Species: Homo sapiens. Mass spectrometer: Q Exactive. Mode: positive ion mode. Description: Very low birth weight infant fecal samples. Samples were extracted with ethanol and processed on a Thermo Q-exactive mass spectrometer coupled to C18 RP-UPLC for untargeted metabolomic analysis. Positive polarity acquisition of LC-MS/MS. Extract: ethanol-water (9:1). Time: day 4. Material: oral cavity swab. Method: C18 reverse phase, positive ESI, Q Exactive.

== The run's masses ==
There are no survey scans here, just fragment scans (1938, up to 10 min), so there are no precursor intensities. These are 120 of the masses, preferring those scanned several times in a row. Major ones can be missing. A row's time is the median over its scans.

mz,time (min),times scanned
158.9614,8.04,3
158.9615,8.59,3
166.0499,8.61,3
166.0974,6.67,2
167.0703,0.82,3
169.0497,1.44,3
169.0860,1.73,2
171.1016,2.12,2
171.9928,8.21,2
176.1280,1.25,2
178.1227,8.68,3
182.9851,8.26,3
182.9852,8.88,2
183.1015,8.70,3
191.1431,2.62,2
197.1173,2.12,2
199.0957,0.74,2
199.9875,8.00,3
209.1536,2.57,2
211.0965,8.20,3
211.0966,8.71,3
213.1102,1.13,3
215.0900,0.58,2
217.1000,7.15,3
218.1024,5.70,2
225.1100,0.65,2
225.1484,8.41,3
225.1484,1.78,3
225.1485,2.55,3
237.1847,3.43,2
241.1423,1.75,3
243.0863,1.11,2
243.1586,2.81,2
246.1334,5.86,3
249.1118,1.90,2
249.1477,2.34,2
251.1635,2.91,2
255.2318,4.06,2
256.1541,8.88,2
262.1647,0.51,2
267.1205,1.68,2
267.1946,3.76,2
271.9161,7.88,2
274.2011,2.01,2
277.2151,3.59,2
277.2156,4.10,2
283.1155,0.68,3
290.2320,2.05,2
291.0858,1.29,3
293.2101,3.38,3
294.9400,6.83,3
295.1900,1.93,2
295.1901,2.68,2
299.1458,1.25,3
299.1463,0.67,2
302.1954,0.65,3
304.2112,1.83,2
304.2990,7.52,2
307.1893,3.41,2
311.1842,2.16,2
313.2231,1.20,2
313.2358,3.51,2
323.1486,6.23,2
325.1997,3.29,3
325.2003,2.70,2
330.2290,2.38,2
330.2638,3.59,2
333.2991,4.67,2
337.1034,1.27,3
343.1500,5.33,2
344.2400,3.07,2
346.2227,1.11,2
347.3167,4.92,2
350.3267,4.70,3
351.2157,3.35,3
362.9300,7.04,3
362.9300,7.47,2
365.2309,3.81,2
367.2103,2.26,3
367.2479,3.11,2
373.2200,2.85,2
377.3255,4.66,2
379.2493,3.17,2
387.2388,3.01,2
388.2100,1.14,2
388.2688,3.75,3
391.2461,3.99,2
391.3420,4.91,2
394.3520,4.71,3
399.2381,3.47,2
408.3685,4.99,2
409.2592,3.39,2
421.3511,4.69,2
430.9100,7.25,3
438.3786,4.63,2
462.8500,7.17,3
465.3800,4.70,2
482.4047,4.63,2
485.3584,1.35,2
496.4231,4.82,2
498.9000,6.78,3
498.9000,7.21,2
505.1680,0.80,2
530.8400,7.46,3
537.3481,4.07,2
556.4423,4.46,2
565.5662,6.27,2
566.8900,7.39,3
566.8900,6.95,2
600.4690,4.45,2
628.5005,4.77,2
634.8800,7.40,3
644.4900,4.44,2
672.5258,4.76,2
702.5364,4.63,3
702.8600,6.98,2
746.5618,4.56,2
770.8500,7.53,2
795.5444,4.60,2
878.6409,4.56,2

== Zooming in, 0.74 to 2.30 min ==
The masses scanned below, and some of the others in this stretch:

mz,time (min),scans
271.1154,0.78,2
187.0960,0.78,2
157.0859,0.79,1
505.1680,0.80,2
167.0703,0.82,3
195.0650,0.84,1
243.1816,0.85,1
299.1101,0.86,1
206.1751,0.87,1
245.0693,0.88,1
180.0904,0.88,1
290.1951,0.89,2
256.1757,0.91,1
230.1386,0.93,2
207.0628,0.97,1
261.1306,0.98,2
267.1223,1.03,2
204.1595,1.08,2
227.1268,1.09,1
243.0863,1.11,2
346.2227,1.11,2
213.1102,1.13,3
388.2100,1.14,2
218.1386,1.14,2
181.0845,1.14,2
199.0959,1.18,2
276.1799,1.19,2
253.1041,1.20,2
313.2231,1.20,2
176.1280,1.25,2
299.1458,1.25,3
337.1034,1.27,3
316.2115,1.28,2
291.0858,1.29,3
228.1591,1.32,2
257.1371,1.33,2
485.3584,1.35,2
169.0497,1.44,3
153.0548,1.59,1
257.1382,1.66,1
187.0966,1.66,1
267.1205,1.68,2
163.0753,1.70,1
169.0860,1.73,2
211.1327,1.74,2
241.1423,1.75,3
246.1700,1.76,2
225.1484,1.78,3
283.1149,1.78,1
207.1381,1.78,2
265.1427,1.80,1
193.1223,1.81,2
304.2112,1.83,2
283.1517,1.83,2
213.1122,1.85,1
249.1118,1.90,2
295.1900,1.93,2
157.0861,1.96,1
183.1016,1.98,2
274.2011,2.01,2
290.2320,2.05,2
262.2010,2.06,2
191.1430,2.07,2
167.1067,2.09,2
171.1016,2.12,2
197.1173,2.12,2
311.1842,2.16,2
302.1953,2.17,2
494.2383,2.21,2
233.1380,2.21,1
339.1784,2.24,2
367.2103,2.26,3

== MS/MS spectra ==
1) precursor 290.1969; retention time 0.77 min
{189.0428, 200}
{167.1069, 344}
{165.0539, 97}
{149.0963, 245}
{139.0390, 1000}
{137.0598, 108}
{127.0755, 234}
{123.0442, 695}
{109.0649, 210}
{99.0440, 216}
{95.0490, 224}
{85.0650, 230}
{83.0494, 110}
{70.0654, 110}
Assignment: Ion formula probably C14H28NO5+. This scan alone may not settle the call. (p = 0.77).
Fragment ions: m/z 70.0654 C4H8N+; m/z 83.0494 C5H7O+; m/z 85.0650 C5H9O+; m/z 95.0490 C6H7O+; m/z 99.0440 C5H7O2+; m/z 109.0649 C7H9O+; m/z 123.0442 C7H7O2+; m/z 127.0755 C7H11O2+; m/z 137.0598 C8H9O2+; m/z 139.0390 C7H7O3+; m/z 149.0963 C10H13O+

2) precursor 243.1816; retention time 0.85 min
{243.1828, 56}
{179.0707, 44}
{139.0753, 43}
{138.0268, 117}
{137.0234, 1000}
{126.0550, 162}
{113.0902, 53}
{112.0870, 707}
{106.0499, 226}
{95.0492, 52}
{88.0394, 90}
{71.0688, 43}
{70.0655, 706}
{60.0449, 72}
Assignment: Fragments with one fitting formula: 88.0394 C3H6NO2+, 70.0655 C4H8N+, 60.0449 C2H6NO+. No confident formula. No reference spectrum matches.

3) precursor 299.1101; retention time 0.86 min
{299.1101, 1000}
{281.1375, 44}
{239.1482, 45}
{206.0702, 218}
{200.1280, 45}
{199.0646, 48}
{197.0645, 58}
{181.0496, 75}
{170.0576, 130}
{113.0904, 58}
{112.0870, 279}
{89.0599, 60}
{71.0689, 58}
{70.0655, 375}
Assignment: Fragments with one fitting formula: 89.0599 C4H9O2+, 70.0655 C4H8N+. No confident formula. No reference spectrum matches.

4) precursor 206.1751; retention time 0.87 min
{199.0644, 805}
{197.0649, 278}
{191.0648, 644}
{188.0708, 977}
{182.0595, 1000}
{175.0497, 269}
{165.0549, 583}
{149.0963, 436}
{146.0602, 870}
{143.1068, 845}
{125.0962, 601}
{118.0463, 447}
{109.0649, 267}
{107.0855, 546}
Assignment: C10H24NO3+; most likely C10H20O3 as [M+NH4]+. No structure assigned. Much of the strong signal is not assigned to this ion.

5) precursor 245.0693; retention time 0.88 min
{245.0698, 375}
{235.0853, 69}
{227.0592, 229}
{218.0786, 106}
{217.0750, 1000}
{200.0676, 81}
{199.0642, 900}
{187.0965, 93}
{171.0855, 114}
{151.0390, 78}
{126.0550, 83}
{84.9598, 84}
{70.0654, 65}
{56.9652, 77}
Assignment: Likely metal adduct ion. (p = 0.85)

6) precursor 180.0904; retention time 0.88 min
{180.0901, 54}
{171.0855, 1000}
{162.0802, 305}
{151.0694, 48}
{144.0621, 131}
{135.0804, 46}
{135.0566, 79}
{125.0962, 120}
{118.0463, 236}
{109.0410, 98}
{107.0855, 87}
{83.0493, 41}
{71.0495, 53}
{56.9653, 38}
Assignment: Losses from the precursor: H2O to 162.0802. Fragments with one fitting formula: 107.0855 C8H11+. No confident formula. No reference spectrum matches.

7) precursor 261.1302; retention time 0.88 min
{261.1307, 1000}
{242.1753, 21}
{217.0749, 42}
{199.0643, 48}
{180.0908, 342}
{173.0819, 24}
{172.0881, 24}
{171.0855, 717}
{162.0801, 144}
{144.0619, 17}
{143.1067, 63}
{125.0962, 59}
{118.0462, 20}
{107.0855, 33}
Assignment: Ion formula C10H22NaO6+; adduct and structure open. Another ion of the same compound would help confirm this.

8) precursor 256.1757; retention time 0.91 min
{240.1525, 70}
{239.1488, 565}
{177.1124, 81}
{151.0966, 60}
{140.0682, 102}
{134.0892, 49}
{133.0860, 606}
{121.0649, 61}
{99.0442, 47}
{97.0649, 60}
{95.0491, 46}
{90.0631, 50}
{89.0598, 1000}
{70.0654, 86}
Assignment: Likely pentaethylene glycol, OCCOCCOCCOCCOCCO (C10H22O6, [M+NH4]+). (p = 0.80). Likely class: Organooxygen compounds.
Ranked candidates for C10H22O6 [M+NH4]+: pentaethylene glycol, OCCOCCOCCOCCOCCO: 80%; other: 20%
Fragment ions: m/z 89.0598 C4H9O2+ (piece *CCOCCO); m/z 95.0491 C6H7O+; m/z 97.0649 C6H9O+; m/z 99.0442 C5H7O2+; m/z 121.0649 C8H9O+; m/z 133.0860 C6H13O3+ (piece *CCOCCOCCO); m/z 151.0966 C6H15O4+ (piece *OCCOCCOCCO); m/z 177.1124 C8H17O4+ (piece *CCOCCOCCOCCO); m/z 239.1488 C10H23O6+ loss of NH3

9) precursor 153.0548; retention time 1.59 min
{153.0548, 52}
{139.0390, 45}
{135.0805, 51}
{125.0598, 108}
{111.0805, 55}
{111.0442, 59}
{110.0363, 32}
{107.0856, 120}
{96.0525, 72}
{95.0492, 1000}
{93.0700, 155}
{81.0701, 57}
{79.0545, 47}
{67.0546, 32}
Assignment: Ion formula C8H9O3+; adduct and structure open. May be an in-source fragment. (p = 1.00).
Fragment ions: m/z 79.0545 C6H7+ loss of C2H2O3; m/z 81.0701 C6H9+ loss of C2O3; m/z 95.0492 C6H7O+ loss of C2H2O2; m/z 111.0442 C6H7O2+ loss of C2H2O; m/z 125.0598 C7H9O2+ loss of CO; m/z 139.0390 C7H7O3+ loss of CH2; m/z 153.0548 C8H9O3+ precursor

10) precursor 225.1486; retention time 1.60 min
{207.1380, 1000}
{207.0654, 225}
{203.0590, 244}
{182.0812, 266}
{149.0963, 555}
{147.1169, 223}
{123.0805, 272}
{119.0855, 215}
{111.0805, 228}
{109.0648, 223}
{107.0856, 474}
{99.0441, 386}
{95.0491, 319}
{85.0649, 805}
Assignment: Ion formula C13H21O3+; adduct and structure open. (p = 1.00).
Fragment ions: m/z 85.0649 C5H9O+; m/z 95.0491 C6H7O+; m/z 99.0441 C5H7O2+; m/z 107.0856 C8H11+; m/z 109.0648 C7H9O+; m/z 111.0805 C7H11O+; m/z 119.0855 C9H11+; m/z 147.1169 C11H15+ loss of C2H6O3; m/z 149.0963 C10H13O+ loss of C3H8O2; m/z 207.1380 C13H19O2+ loss of H2O

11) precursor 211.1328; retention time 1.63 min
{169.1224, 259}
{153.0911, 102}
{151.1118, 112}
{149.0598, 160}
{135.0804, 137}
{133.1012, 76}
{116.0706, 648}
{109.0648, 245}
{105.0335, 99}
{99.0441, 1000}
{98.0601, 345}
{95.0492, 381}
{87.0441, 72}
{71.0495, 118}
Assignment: Ion formula C12H19O3+; adduct and structure open. (p = 1.00).
Fragment ions: m/z 71.0495 C4H7O+; m/z 87.0441 C4H7O2+; m/z 95.0492 C6H7O+; m/z 99.0441 C5H7O2+; m/z 105.0335 C7H5O+; m/z 109.0648 C7H9O+; m/z 133.1012 C10H13+ loss of C2H6O3; m/z 135.0804 C9H11O+ loss of C3H8O2; m/z 149.0598 C9H9O2+; m/z 151.1118 C10H15O+ loss of C2H4O2; m/z 153.0911 C9H13O2+ loss of C3H6O; m/z 169.1224 C10H17O2+ loss of C2H2O

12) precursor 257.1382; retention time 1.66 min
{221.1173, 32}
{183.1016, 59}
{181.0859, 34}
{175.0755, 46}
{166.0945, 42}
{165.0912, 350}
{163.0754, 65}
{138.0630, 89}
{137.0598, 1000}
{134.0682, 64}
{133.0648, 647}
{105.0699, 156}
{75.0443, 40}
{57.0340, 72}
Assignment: Ion formula C13H21O5+; adduct and structure open. (p = 1.00). Likely class: Phenol ethers.
Fragment ions: m/z 57.0340 C3H5O+; m/z 105.0699 C8H9+; m/z 133.0648 C9H9O+; m/z 137.0598 C8H9O2+; m/z 163.0754 C10H11O2+; m/z 165.0912 C10H13O2+ loss of C3H8O3; m/z 175.0755 C11H11O2+; m/z 183.1016 C10H15O3+ loss of C3H6O2

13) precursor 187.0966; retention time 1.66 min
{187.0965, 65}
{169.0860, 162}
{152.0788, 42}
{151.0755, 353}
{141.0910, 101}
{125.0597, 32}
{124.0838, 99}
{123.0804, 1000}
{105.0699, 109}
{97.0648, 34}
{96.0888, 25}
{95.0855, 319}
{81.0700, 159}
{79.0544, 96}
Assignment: C9H15O4+; most likely C9H14O4 as [M+H]+. No structure assigned. (p = 0.83).
Fragment ions: m/z 79.0544 C6H7+; m/z 81.0700 C6H9+; m/z 95.0855 C7H11+ loss of C2H4O4; m/z 105.0699 C8H9+; m/z 141.0910 C8H13O2+ loss of CH2O2; m/z 151.0755 C9H11O2+ loss of 2 H2O; m/z 169.0860 C9H13O3+ loss of H2O; m/z 187.0965 C9H15O4+ precursor

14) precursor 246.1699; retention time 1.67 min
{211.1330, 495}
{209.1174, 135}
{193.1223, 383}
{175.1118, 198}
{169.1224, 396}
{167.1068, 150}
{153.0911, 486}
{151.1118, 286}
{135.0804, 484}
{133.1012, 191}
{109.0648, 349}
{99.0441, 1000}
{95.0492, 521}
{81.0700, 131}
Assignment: C12H24NO4+; most likely C12H20O4 as [M+NH4]+. No structure assigned. (p = 0.96).
Fragment ions: m/z 81.0700 C6H9+; m/z 95.0492 C6H7O+; m/z 99.0441 C5H7O2+; m/z 109.0648 C7H9O+; m/z 133.1012 C10H13+; m/z 135.0804 C9H11O+; m/z 151.1118 C10H15O+; m/z 153.0911 C9H13O2+; m/z 167.1068 C10H15O2+; m/z 169.1224 C10H17O2+ loss of C2H7NO2; m/z 175.1118 C12H15O+; m/z 193.1223 C12H17O2+ loss of 2 H2O + NH3; m/z 211.1330 C12H19O3+ loss of H2O + NH3

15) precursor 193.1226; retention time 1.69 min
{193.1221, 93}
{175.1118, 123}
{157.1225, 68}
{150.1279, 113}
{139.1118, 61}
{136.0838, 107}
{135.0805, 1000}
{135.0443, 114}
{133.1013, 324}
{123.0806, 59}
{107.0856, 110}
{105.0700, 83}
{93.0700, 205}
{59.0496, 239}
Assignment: Comes out with scan 14, and together they fit one molecule, C12H20O4, as [M+NH4]+ there and [M+H-2H2O]+ here. That would make the ion C12H17O2+.
Fragment ions: m/z 59.0496 C3H7O+; m/z 93.0700 C7H9+; m/z 105.0700 C8H9+ loss of C4H8O2; m/z 107.0856 C8H11+ loss of C4H6O2; m/z 133.1013 C10H13+ loss of C2H4O2; m/z 135.0443 C8H7O2+ loss of C4H10; m/z 135.0805 C9H11O+ loss of C3H6O; m/z 139.1118 C9H15O+ loss of C3H2O; m/z 175.1118 C12H15O+ loss of H2O; m/z 193.1221 C12H17O2+ precursor

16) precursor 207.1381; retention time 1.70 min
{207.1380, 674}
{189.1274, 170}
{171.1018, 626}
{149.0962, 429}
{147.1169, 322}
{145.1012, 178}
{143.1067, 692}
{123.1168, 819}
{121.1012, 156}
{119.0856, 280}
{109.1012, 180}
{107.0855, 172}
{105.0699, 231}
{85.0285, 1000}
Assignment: Ion formula C13H19O2+; adduct and structure open. (p = 1.00).
Fragment ions: m/z 85.0285 C4H5O2+; m/z 105.0699 C8H9+; m/z 107.0855 C8H11+; m/z 109.1012 C8H13+ loss of C5H6O2; m/z 119.0856 C9H11+ loss of C4H8O2; m/z 123.1168 C9H15+ loss of C4H4O2; m/z 143.1067 C8H15O2+ loss of C5H4; m/z 145.1012 C11H13+ loss of C2H6O2; m/z 147.1169 C11H15+ loss of C2H4O2; m/z 149.0962 C10H13O+ loss of C3H6O; m/z 189.1274 C13H17O+ loss of H2O; m/z 207.1380 C13H19O2+ precursor

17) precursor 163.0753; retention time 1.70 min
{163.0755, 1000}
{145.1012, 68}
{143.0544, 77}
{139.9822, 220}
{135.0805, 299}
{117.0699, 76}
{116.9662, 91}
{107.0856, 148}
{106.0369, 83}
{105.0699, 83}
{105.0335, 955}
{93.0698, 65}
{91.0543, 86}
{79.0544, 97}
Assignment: Ion formula C10H11O2+; adduct and structure open. (p = 1.00).
Ranked candidates for C10H10O2 [M+H]+: Allyl benzoate, C=CCOC(=O)c1ccccc1: 36%; Benzoylacetone, CC(=O)CC(=O)c1ccccc1: 10%; cyclopropyl benzoate, O=C(OC1CC1)c1ccccc1: 6%; other: 48%
Fragment ions: m/z 79.0544 C6H7+ loss of C4H4O2; m/z 91.0543 C7H7+ loss of C3H4O2; m/z 93.0698 C7H9+ loss of C3H2O2; m/z 105.0335 C7H5O+ loss of C3H6O; m/z 105.0699 C8H9+ loss of C2H2O2; m/z 107.0856 C8H11+ loss of C2O2; m/z 117.0699 C9H9+ loss of CH2O2; m/z 135.0805 C9H11O+ loss of CO; m/z 163.0755 C10H11O2+ precursor

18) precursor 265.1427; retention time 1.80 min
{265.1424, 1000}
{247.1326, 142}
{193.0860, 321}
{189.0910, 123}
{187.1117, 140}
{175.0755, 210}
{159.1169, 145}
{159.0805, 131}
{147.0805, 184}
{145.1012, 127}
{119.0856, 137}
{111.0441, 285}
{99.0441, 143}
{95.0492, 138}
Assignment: Ion formula C15H21O4+; adduct and structure open. (p = 1.00).
Fragment ions: m/z 95.0492 C6H7O+; m/z 99.0441 C5H7O2+; m/z 111.0441 C6H7O2+; m/z 119.0856 C9H11+; m/z 145.1012 C11H13+; m/z 147.0805 C10H11O+; m/z 159.0805 C11H11O+; m/z 159.1169 C12H15+; m/z 175.0755 C11H11O2+ loss of C4H10O2; m/z 187.1117 C13H15O+ loss of C2H6O3; m/z 189.0910 C12H13O2+ loss of C3H8O2; m/z 193.0860 C11H13O3+ loss of C4H8O; m/z 247.1326 C15H19O3+ loss of H2O; m/z 265.1424 C15H21O4+ precursor

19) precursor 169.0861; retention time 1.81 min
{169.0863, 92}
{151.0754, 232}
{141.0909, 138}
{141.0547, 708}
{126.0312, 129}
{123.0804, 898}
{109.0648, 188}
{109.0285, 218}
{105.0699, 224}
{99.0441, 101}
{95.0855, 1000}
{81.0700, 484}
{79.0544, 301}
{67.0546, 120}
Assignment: Appears at about the same time as scan 13, and together they fit one molecule, C9H14O4, as [M+H]+ there and [M+H-H2O]+ here. That would make the ion C9H13O3+.
Fragment ions: m/z 67.0546 C5H7+; m/z 79.0544 C6H7+ loss of C3H6O3; m/z 81.0700 C6H9+ loss of C3H4O3; m/z 95.0855 C7H11+ loss of C2H2O3; m/z 99.0441 C5H7O2+ loss of C4H6O; m/z 105.0699 C8H9+ loss of CH2O2 + H2O; m/z 109.0285 C6H5O2+ loss of C3H8O; m/z 109.0648 C7H9O+ loss of C2H4O2; m/z 141.0909 C8H13O2+ loss of CO; m/z 151.0754 C9H11O2+ loss of H2O; m/z 169.0863 C9H13O3+ precursor

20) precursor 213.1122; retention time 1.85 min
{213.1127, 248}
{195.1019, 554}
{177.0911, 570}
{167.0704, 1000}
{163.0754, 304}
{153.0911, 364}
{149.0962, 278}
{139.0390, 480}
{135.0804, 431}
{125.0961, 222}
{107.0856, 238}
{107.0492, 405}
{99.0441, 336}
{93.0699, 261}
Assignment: Ion formula C11H17O4+; adduct and structure open. (p = 0.99).
Fragment ions: m/z 93.0699 C7H9+; m/z 99.0441 C5H7O2+; m/z 107.0492 C7H7O+; m/z 107.0856 C8H11+; m/z 135.0804 C9H11O+ loss of C2H6O3; m/z 139.0390 C7H7O3+ loss of C4H10O; m/z 149.0962 C10H13O+ loss of CH2O2 + H2O; m/z 153.0911 C9H13O2+ loss of C2H4O2; m/z 163.0754 C10H11O2+; m/z 167.0704 C9H11O3+ loss of C2H6O; m/z 177.0911 C11H13O2+ loss of 2 H2O; m/z 195.1019 C11H15O3+ loss of H2O; m/z 213.1127 C11H17O4+ precursor

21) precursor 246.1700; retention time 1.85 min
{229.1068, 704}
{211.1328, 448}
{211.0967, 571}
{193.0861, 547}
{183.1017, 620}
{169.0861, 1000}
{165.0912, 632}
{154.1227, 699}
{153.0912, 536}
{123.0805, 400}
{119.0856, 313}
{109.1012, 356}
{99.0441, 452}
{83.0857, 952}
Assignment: Ion formula C12H24NO4+; adduct and structure open. (p = 0.99).
Fragment ions: m/z 83.0857 C6H11+; m/z 99.0441 C5H7O2+; m/z 109.1012 C8H13+; m/z 119.0856 C9H11+; m/z 153.0912 C9H13O2+; m/z 154.1227 C9H16NO+ loss of C3H8O3; m/z 165.0912 C10H13O2+; m/z 169.0861 C9H13O3+; m/z 183.1017 C10H15O3+; m/z 211.1328 C12H19O3+ loss of H2O + NH3

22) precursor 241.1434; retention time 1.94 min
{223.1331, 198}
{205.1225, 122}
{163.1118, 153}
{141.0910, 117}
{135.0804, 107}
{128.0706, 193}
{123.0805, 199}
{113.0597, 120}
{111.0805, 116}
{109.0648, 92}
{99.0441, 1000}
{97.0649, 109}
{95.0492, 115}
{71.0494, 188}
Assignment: Ion formula C13H21O4+; adduct and structure open. (p = 0.99).
Fragment ions: m/z 71.0494 C4H7O+; m/z 95.0492 C6H7O+; m/z 97.0649 C6H9O+; m/z 99.0441 C5H7O2+; m/z 109.0648 C7H9O+; m/z 111.0805 C7H11O+; m/z 113.0597 C6H9O2+; m/z 135.0804 C9H11O+; m/z 141.0910 C8H13O2+; m/z 163.1118 C11H15O+ loss of C2H6O3; m/z 205.1225 C13H17O2+ loss of 2 H2O; m/z 223.1331 C13H19O3+ loss of H2O

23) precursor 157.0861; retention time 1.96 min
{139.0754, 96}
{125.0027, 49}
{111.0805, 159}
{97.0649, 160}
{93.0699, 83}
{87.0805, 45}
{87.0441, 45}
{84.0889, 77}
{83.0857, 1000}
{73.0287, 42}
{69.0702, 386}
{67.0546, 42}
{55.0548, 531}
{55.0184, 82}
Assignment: Ion formula C8H13O3+; adduct and structure open. (p = 1.00).
Fragment ions: m/z 55.0184 C3H3O+; m/z 55.0548 C4H7+; m/z 67.0546 C5H7+ loss of C3H6O3; m/z 69.0702 C5H9+ loss of C3H4O3; m/z 73.0287 C3H5O2+ loss of C5H8O; m/z 83.0857 C6H11+ loss of C2H2O3; m/z 87.0441 C4H7O2+ loss of C4H6O; m/z 87.0805 C5H11O+ loss of C3H2O2; m/z 93.0699 C7H9+ loss of CH2O2 + H2O; m/z 97.0649 C6H9O+ loss of C2H4O2; m/z 111.0805 C7H11O+ loss of CH2O2; m/z 139.0754 C8H11O2+ loss of H2O

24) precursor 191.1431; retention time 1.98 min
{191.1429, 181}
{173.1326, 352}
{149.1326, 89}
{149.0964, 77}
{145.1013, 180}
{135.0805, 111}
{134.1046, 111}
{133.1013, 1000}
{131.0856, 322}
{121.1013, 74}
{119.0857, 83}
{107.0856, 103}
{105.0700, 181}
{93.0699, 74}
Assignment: Ion formula C13H19O+; adduct and structure open. (p = 1.00).
Fragment ions: m/z 93.0699 C7H9+ loss of C6H10O; m/z 105.0700 C8H9+ loss of C5H10O; m/z 107.0856 C8H11+ loss of C5H8O; m/z 119.0857 C9H11+ loss of C4H8O; m/z 131.0856 C10H11+ loss of C3H8O; m/z 133.1013 C10H13+ loss of C3H6O; m/z 135.0805 C9H11O+ loss of C4H8; m/z 145.1013 C11H13+ loss of C2H6O; m/z 149.0964 C10H13O+ loss of C3H6; m/z 149.1326 C11H17+ loss of C2H2O; m/z 173.1326 C13H17+ loss of H2O; m/z 191.1429 C13H19O+ precursor

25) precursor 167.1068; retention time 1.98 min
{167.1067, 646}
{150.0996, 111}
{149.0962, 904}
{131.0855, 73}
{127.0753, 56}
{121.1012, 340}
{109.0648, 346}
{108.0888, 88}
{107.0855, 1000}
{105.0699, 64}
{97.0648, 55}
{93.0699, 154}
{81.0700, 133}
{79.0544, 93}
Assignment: Ion formula C10H15O2+; adduct and structure open. May be an in-source fragment. (p = 1.00).
Fragment ions: m/z 79.0544 C6H7+ loss of C4H8O2; m/z 81.0700 C6H9+ loss of C4H6O2; m/z 93.0699 C7H9+ loss of C3H6O2; m/z 97.0648 C6H9O+ loss of C4H6O; m/z 105.0699 C8H9+ loss of C2H6O2; m/z 107.0855 C8H11+ loss of C2H4O2; m/z 109.0648 C7H9O+ loss of C3H6O; m/z 127.0753 C7H11O2+ loss of C3H4; m/z 131.0855 C10H11+ loss of 2 H2O; m/z 149.0962 C10H13O+ loss of H2O; m/z 167.1067 C10H15O2+ precursor

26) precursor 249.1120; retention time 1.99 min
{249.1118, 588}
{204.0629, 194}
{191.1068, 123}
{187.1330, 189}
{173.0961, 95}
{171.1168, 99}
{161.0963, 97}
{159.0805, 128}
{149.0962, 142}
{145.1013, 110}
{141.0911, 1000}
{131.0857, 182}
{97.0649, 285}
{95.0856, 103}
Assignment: Ion formula C14H17O4+; adduct and structure open. (p = 0.98).
Fragment ions: m/z 95.0856 C7H11+; m/z 97.0649 C6H9O+; m/z 131.0857 C10H11+; m/z 141.0911 C8H13O2+; m/z 145.1013 C11H13+; m/z 149.0962 C10H13O+; m/z 159.0805 C11H11O+ loss of C3H6O3; m/z 161.0963 C11H13O+ loss of C3H4O3; m/z 171.1168 C13H15+ loss of CH2O4; m/z 173.0961 C12H13O+ loss of C2H4O3; m/z 191.1068 C12H15O2+ loss of C2H2O2; m/z 249.1118 C14H17O4+ precursor

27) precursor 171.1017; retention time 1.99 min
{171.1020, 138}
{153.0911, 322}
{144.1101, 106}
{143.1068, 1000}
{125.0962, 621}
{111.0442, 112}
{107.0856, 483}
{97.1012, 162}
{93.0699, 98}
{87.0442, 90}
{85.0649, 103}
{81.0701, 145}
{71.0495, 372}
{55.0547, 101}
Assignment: Ion formula C9H15O3+; adduct and structure open. (p = 1.00).
Fragment ions: m/z 55.0547 C4H7+; m/z 71.0495 C4H7O+; m/z 81.0701 C6H9+ loss of C3H6O3; m/z 85.0649 C5H9O+ loss of C4H6O2; m/z 87.0442 C4H7O2+ loss of C5H8O; m/z 93.0699 C7H9+ loss of C2H6O3; m/z 97.1012 C7H13+ loss of C2H2O3; m/z 107.0856 C8H11+ loss of CH2O2 + H2O; m/z 111.0442 C6H7O2+ loss of C3H8O; m/z 143.1068 C8H15O2+ loss of CO; m/z 153.0911 C9H13O2+ loss of H2O; m/z 171.1020 C9H15O3+ precursor

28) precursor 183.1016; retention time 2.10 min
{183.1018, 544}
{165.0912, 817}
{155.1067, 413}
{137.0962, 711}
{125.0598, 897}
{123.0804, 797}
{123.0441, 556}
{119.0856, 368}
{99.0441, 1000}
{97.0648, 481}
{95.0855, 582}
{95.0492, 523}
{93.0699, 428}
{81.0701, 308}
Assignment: Ion formula C10H15O3+; adduct and structure open. (p = 1.00).
Fragment ions: m/z 81.0701 C6H9+; m/z 93.0699 C7H9+ loss of C3H6O3; m/z 95.0492 C6H7O+ loss of C4H8O2; m/z 95.0855 C7H11+ loss of C3H4O3; m/z 97.0648 C6H9O+ loss of C4H6O2; m/z 99.0441 C5H7O2+ loss of C5H8O; m/z 119.0856 C9H11+ loss of CH2O2 + H2O; m/z 123.0441 C7H7O2+ loss of C3H8O; m/z 125.0598 C7H9O2+ loss of C3H6O; m/z 137.0962 C9H13O+ loss of CH2O2; m/z 155.1067 C9H15O2+ loss of CO; m/z 165.0912 C10H13O2+ loss of H2O; m/z 183.1018 C10H15O3+ precursor

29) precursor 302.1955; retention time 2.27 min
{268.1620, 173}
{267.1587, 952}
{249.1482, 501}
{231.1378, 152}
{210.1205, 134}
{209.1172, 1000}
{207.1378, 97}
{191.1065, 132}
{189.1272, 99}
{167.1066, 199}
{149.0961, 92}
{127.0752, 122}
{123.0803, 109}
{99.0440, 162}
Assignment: C15H28NO5+; most likely C15H24O5 as [M+NH4]+. No structure assigned. (p = 0.99).
Fragment ions: m/z 99.0440 C5H7O2+; m/z 127.0752 C7H11O2+; m/z 149.0961 C10H13O+; m/z 167.1066 C10H15O2+; m/z 189.1272 C13H17O+; m/z 191.1065 C12H15O2+; m/z 207.1378 C13H19O2+; m/z 209.1172 C12H17O3+; m/z 231.1378 C15H19O2+; m/z 249.1482 C15H21O3+ loss of 2 H2O + NH3; m/z 267.1587 C15H23O4+ loss of H2O + NH3

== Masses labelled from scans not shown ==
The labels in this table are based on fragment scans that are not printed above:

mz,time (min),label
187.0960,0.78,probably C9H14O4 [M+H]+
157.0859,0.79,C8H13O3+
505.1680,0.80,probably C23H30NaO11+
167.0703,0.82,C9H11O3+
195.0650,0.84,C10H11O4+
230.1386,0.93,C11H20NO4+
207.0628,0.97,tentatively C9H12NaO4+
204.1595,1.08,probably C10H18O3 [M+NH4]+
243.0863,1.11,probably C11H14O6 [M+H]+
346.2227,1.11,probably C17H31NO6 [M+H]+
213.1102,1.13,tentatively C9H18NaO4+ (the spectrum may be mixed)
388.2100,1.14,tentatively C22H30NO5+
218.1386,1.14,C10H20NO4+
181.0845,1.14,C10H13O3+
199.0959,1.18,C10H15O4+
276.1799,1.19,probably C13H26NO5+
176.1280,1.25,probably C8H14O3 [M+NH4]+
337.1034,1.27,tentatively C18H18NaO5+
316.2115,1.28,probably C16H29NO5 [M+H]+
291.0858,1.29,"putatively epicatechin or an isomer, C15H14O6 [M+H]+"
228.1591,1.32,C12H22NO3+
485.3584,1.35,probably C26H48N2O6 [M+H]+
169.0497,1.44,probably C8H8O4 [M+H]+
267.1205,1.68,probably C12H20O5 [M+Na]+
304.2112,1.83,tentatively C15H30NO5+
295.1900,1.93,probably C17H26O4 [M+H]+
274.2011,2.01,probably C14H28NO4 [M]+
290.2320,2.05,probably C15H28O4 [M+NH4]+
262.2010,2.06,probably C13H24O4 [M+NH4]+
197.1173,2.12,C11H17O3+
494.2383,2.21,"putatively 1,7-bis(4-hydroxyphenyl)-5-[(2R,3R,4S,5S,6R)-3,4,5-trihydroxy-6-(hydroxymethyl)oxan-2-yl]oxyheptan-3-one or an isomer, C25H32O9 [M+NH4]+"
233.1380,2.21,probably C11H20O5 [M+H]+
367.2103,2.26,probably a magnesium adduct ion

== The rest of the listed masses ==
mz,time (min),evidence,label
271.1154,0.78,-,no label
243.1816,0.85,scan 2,no label
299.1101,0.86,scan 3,no label
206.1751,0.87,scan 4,probably C10H20O3 [M+NH4]+ (the spectrum may be mixed)
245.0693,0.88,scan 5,probably a metal adduct ion
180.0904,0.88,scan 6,no label
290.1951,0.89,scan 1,tentatively C14H28NO5+
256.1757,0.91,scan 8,"likely pentaethylene glycol, C10H22O6 [M+NH4]+, usually a lab contaminant"
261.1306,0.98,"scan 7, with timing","probably [M+Na]+ of the molecule that gives 256.1757 (likely pentaethylene glycol), usually a lab contaminant"
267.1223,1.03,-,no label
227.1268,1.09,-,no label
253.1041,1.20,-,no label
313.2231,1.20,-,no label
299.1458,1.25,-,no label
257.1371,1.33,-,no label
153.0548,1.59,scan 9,C8H9O3+
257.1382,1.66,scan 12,C13H21O5+
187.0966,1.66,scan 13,probably C9H14O4 [M+H]+
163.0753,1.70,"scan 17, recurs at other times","C10H11O2+ (perhaps background, or a peak's tail)"
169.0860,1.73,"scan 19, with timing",probably [M+H-H2O]+ of the molecule that gives 187.0966 (C9H14O4)
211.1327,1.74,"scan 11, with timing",probably [M+H-H2O]+ of the molecule that gives 246.1700 (C12H20O4)
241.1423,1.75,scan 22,C13H21O4+
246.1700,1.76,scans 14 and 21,probably C12H20O4 [M+NH4]+
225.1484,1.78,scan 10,C13H21O3+
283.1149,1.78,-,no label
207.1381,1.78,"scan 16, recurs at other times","C13H19O2+ (perhaps background, or a peak's tail)"
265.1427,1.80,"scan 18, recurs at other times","C15H21O4+ (perhaps background, or a peak's tail)"
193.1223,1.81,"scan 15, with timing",probably [M+H-2H2O]+ of the molecule that gives 246.1700 (C12H20O4)
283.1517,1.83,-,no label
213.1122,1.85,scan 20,C11H17O4+
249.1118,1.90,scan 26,C14H17O4+
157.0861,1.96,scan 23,C8H13O3+
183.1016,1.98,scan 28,C10H15O3+
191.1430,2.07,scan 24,C13H19O+
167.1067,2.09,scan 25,C10H15O2+
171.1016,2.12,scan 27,C9H15O3+
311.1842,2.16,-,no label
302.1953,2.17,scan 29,probably C15H24O5 [M+NH4]+
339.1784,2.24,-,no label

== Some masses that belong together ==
- At 0.91 min, 2 masses probably come from one molecule, likely pentaethylene glycol (C10H22O6), usually a lab contaminant: 256.1757 [M+NH4]+ and 261.1306 [M+Na]+.
- At 1.66 min, 2 masses probably come from one molecule, C9H14O4: 187.0966 [M+H]+ and 169.0860 [M+H-H2O]+.
- At 1.76 min, 3 masses probably come from one molecule, C12H20O4: 246.1700 [M+NH4]+, 211.1327 [M+H-H2O]+ and 193.1223 [M+H-2H2O]+.